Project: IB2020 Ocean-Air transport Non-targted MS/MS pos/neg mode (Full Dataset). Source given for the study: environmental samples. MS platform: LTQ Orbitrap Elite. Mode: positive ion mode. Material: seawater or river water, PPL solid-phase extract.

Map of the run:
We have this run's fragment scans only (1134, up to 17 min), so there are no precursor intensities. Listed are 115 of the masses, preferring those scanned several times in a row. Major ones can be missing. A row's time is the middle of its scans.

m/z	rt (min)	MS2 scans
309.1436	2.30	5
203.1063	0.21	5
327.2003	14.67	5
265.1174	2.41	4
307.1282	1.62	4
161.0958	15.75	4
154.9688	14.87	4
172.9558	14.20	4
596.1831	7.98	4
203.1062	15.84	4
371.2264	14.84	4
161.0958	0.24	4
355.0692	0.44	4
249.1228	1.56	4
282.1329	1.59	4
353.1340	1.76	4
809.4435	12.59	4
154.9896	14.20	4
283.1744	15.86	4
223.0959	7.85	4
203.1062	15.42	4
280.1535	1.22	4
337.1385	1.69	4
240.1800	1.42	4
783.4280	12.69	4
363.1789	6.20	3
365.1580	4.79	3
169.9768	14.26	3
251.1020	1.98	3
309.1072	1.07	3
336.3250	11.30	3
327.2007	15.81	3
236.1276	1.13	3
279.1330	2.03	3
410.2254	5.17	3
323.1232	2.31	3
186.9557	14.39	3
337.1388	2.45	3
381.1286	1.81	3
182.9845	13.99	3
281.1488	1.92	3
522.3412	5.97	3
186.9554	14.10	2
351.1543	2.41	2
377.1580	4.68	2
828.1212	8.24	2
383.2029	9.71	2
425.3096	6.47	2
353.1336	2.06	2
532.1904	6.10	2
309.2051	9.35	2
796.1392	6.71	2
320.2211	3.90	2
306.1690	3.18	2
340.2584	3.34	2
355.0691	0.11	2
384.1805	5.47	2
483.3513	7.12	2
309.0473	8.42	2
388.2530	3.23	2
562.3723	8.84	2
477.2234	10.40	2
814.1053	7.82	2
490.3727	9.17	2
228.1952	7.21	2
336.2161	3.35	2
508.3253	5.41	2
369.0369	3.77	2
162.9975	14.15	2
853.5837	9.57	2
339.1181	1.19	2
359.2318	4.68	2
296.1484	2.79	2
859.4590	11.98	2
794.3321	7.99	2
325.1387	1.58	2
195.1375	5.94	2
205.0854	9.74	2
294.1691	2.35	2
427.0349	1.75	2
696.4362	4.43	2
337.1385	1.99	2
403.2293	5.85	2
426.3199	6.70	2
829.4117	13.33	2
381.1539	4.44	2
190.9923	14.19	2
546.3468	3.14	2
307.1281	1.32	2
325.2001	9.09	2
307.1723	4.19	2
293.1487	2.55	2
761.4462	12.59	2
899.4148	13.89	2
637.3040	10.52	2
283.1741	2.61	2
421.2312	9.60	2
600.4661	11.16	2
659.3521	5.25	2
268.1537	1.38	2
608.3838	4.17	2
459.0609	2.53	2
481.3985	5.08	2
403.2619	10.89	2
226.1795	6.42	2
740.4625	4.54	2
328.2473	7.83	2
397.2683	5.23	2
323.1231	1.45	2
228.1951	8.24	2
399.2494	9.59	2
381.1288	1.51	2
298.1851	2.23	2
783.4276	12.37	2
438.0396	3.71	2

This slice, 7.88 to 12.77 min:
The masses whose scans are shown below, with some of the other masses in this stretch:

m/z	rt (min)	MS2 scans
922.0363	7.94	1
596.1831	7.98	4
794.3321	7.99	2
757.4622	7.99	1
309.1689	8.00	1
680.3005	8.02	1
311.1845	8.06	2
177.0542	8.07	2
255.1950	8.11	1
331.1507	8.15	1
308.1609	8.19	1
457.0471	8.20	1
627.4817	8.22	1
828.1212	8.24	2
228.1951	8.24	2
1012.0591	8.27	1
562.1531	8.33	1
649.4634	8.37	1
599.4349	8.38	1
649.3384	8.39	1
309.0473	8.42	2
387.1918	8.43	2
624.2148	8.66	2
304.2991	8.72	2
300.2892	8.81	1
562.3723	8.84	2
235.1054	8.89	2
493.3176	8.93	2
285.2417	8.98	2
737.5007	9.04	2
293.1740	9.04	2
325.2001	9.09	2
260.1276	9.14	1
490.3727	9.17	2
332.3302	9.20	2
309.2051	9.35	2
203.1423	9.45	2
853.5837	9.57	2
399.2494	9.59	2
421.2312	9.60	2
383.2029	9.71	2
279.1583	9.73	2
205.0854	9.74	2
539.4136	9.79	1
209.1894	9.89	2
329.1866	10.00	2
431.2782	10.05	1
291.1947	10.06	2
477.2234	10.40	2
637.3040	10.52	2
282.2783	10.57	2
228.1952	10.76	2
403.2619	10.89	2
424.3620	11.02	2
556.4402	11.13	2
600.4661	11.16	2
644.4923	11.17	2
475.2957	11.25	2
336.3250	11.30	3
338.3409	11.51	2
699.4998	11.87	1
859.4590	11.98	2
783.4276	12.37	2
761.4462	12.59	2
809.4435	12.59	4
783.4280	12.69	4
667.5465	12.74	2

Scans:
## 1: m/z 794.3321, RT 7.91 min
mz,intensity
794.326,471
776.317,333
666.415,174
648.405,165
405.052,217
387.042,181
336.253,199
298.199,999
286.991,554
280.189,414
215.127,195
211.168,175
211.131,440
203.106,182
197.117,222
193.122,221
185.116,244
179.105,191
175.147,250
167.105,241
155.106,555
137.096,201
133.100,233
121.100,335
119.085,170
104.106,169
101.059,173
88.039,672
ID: Neutral losses: H2O to 776.317. By mass alone: 155.106 C9H15O2+, 137.096 C9H13O+, 133.100 C10H13+, 121.100 C9H13+, 88.039 C3H6NO2+.

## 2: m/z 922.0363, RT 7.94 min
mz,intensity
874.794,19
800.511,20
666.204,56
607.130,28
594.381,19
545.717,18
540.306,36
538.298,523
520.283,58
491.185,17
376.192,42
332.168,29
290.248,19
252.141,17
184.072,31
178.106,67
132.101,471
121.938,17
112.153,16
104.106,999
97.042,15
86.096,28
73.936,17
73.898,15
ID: By mass alone: 132.101 C6H14NO2+, 104.106 C5H14NO+. Commonly read as 104.106 (choline), though other structures fit.

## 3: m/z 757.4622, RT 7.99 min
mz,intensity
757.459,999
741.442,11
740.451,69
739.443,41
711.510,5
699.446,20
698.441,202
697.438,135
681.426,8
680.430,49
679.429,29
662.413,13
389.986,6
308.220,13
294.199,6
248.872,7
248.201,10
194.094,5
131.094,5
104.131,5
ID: Neutral losses: C2H4O2 to 697.438. Best ion formula, uncertain: C42H65N2O10+. A better scan would help confirm this.

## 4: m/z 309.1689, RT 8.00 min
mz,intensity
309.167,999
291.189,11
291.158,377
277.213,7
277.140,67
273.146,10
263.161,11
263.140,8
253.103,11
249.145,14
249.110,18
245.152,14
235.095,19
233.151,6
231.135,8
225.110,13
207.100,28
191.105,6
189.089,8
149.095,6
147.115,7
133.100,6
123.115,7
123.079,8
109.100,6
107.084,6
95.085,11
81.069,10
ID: C17H25O5+; most likely C17H24O5 as [M+H]+. No structure assigned.

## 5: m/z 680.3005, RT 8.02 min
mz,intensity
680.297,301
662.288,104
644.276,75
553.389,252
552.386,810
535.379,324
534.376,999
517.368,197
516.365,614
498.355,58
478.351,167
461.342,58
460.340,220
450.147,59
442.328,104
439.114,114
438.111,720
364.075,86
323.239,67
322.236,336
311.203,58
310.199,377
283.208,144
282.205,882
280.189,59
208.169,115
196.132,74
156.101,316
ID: Neutral losses: H2O to 662.288. By mass alone: 156.101 C8H14NO2+.

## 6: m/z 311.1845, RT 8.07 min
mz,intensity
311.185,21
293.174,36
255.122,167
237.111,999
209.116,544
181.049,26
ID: Neutral losses: C4H8 to 255.122. C17H27O5+; most likely C17H26O5 as [M+H]+. No structure assigned.

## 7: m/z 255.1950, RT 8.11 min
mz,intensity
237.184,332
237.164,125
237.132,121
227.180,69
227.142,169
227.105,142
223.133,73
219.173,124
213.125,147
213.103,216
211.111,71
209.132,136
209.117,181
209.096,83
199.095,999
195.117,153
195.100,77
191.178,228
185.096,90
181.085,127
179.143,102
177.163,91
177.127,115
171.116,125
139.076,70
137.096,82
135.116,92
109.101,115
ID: Neutral losses: H2O to 237.184, 2 H2O to 219.173, CH2O2 + H2O to 191.178. Best ion formula, uncertain: C15H27O3+.

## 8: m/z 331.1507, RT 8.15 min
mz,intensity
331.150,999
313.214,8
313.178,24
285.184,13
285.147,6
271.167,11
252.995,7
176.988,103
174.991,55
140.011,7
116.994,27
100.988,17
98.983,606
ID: C17H24NaO5+; most likely C17H24O5 as [M+Na]+. No structure assigned. This ion alone may not settle the call.

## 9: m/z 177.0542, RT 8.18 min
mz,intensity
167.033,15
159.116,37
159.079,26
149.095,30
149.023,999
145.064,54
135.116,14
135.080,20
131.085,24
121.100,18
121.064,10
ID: Neutral losses: C2H4 to 149.023. Tentatively Monoethyl phthalate, CCOC(=O)c1ccccc1C(=O)O (C10H10O4, [M+H-H2O]+).
Structure candidates for C10H10O4 [M+H-H2O]+, most likely first: Monoethyl phthalate, CCOC(=O)c1ccccc1C(=O)O: 0.65 | none of these: 0.35

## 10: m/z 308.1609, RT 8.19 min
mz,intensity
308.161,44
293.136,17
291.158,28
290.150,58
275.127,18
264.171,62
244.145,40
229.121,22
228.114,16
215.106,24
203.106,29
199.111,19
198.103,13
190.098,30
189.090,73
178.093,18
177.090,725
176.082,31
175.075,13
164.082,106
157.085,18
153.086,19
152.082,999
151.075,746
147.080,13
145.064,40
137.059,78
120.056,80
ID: By mass alone: 151.075 C9H11O2+, 137.059 C8H9O2+. Formula candidates: C18H23NNaO2+, score 0.10.

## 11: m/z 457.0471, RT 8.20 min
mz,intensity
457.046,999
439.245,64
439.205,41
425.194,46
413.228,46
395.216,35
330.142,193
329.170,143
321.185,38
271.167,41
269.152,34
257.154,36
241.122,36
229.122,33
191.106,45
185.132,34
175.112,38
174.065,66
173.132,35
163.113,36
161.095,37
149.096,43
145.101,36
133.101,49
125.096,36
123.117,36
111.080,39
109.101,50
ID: By mass alone: 133.101 C10H13+, 111.080 C7H11O+, 109.101 C8H13+.

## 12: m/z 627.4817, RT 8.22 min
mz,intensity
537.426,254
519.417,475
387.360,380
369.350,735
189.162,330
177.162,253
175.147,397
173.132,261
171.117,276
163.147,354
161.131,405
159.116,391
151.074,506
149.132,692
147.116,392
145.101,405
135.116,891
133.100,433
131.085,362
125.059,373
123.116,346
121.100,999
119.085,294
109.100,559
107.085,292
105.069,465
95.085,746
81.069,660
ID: C36H67O8+; most likely C36H66O8 as [M+H]+. No structure assigned.

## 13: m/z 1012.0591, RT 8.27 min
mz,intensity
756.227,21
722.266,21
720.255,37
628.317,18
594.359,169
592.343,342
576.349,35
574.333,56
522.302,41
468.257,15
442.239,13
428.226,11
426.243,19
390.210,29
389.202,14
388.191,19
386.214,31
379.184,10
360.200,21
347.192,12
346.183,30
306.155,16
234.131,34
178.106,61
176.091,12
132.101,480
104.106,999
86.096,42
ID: By mass alone: 132.101 C6H14NO2+, 104.106 C5H14NO+. Commonly read as 104.106 (choline), though other structures fit.

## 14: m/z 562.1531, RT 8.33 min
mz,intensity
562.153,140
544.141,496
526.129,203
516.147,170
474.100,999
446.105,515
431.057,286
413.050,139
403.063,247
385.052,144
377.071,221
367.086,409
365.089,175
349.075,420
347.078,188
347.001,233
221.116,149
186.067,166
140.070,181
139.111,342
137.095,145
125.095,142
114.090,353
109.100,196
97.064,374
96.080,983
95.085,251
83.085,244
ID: Neutral losses: H2O to 544.141, 2 H2O to 526.129, CH2O2 to 516.147. By mass alone: 139.111 C9H15O+, 114.090 C6H12NO+, 97.064 C6H9O+, 96.080 C6H10N+, 95.085 C7H11+.

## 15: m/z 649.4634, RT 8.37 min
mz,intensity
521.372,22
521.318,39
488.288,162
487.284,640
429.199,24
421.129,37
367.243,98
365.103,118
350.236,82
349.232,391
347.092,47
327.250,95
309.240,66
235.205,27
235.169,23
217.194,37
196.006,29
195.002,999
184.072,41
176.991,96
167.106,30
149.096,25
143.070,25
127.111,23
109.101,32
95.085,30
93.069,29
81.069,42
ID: Best ion formula, uncertain: C36H66NaO8+. This ion alone may not settle the call.

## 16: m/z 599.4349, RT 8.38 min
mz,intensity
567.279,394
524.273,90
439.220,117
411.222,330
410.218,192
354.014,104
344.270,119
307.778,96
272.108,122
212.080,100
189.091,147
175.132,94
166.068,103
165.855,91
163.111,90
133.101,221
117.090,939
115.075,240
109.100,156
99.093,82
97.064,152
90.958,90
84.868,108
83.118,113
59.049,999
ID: Tentatively PPG (10), CC(O)COC(C)COC(C)COC(C)COC(C)COC(C)COC(C)COC(C)COC(C)COC(C)CO (C30H62O11, [M+H]+). Likely class: Organooxygen compounds.
Structure candidates for C30H62O11 [M+H]+, most likely first: PPG (10), CC(O)COC(C)COC(C)COC(C)COC(C)COC(C)COC(C)COC(C)COC(C)COC(C)CO: 0.52 | CC(O)COC(C)COC(C)COC(C)COC(C)COCC(C)OCC(C)OCC(C)OCC(C)OCC(C)O: 0.18 | none of these: 0.30

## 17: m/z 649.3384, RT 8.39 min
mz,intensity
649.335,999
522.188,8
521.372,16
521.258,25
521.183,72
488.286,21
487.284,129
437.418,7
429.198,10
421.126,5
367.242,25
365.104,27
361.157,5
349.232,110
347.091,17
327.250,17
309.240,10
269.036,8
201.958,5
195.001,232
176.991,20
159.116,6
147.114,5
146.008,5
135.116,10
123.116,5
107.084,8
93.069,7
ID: Neutral losses: C6H10O5 to 487.284. C29H54NaO14+; most likely C29H54O14 as [M+Na]+. No structure assigned.

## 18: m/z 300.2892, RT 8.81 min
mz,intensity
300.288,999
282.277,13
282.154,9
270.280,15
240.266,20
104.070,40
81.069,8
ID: C18H38NO2+; most likely C18H37NO2 as [M+H]+. No structure assigned.

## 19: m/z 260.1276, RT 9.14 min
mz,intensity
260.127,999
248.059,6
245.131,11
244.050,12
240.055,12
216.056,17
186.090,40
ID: Best ion formula, uncertain: C15H18NO3+.

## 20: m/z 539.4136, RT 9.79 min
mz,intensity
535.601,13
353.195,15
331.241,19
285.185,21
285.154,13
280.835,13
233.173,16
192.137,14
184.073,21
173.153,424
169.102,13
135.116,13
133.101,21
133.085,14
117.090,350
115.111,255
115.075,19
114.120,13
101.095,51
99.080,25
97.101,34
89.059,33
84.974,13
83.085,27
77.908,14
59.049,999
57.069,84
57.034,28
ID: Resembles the [M+H]+ spectrum of PPG (9) (CC(O)COC(C)COC(C)COC(C)COC(C)COC(C)COC(C)COC(C)COC(C)CO, m/z 541.3946); the precursor differs by +CH2 -O. So [M+H]+ of C28H58O9. The link is tentative.

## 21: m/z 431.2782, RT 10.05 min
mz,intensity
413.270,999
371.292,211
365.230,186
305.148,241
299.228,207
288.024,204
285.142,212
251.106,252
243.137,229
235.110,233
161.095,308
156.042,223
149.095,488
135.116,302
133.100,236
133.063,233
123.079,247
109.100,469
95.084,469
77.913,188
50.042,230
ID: Best ion formula, uncertain: C26H39O5+.

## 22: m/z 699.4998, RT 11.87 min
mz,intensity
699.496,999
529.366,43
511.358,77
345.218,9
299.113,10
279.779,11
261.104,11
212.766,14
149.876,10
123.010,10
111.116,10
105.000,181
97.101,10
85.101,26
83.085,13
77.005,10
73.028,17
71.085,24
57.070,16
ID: By mass alone: 85.101 C6H13+, 83.085 C6H11+, 73.028 C3H5O2+, 71.085 C5H11+, 57.070 C4H9+.

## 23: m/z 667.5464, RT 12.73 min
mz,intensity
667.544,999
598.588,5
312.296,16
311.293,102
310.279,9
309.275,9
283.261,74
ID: Formula candidates: C38H76NaO7+, score 0.15.

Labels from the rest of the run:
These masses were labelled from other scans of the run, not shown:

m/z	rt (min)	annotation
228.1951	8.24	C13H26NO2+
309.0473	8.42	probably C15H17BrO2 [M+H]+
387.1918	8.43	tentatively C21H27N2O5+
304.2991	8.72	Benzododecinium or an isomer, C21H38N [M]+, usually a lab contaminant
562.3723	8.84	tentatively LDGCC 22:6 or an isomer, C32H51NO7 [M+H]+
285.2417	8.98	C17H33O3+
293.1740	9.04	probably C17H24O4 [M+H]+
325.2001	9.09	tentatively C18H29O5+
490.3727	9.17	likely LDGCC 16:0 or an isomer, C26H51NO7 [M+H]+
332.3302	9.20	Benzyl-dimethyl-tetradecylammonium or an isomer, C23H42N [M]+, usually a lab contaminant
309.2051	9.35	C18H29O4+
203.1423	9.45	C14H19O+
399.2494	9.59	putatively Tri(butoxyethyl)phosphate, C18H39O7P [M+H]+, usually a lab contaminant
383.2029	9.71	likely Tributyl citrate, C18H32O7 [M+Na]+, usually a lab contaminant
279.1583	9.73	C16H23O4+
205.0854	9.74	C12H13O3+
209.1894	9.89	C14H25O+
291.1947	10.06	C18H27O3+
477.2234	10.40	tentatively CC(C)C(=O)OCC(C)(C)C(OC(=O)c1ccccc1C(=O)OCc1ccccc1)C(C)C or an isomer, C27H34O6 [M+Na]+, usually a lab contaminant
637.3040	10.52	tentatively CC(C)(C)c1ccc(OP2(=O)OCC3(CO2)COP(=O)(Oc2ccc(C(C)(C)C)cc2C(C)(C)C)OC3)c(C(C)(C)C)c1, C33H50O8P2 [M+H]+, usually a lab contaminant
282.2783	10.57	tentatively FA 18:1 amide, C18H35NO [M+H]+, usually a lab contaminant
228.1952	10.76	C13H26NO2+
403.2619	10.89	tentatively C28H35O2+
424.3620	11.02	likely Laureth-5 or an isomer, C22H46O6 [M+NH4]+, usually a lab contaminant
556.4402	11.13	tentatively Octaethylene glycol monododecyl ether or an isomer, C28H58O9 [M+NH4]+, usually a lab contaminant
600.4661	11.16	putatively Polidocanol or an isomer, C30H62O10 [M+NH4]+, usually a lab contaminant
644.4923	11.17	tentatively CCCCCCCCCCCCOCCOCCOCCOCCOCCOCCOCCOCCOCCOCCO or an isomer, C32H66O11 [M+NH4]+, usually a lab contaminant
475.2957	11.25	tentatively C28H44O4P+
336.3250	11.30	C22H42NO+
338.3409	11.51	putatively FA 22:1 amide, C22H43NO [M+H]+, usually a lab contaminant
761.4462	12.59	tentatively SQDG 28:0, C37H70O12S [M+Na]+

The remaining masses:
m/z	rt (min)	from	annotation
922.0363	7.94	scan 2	not assigned
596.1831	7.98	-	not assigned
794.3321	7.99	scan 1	not assigned
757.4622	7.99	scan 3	tentatively C42H65N2O10+
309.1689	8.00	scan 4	probably C17H24O5 [M+H]+
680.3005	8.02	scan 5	not assigned
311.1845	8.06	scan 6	probably C17H26O5 [M+H]+
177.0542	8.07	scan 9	tentatively Monoethyl phthalate, C10H10O4 [M+H-H2O]+, usually a lab contaminant
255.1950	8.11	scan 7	tentatively C15H27O3+
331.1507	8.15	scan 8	probably C17H24O5 [M+Na]+
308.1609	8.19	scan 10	not assigned
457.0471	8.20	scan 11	not assigned
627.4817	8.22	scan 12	probably C36H66O8 [M+H]+
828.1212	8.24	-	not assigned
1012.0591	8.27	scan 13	not assigned
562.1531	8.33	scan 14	not assigned
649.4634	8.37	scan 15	tentatively C36H66NaO8+
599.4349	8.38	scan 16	tentatively PPG (10), C30H62O11 [M+H]+, usually a lab contaminant
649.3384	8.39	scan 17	probably C29H54O14 [M+Na]+
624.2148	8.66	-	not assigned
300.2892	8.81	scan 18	probably C18H37NO2 [M+H]+
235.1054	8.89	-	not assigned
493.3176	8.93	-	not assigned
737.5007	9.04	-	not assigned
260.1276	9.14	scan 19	tentatively C15H18NO3+
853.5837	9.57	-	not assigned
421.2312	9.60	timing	probably [M+Na]+ of the molecule that gives 399.2494 (putatively Tri(butoxyethyl)phosphate), usually a lab contaminant
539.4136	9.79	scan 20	probably C28H58O9 [M+H]+
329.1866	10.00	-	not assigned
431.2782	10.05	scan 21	tentatively C26H39O5+
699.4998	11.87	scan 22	not assigned
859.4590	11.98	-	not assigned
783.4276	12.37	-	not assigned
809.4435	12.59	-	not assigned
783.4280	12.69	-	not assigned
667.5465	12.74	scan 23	not assigned

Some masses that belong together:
- At 9.59 min, 2 masses probably come from one molecule, putatively Tri(butoxyethyl)phosphate (C18H39O7P), usually a lab contaminant: 399.2494 [M+H]+ and 421.2312 [M+Na]+.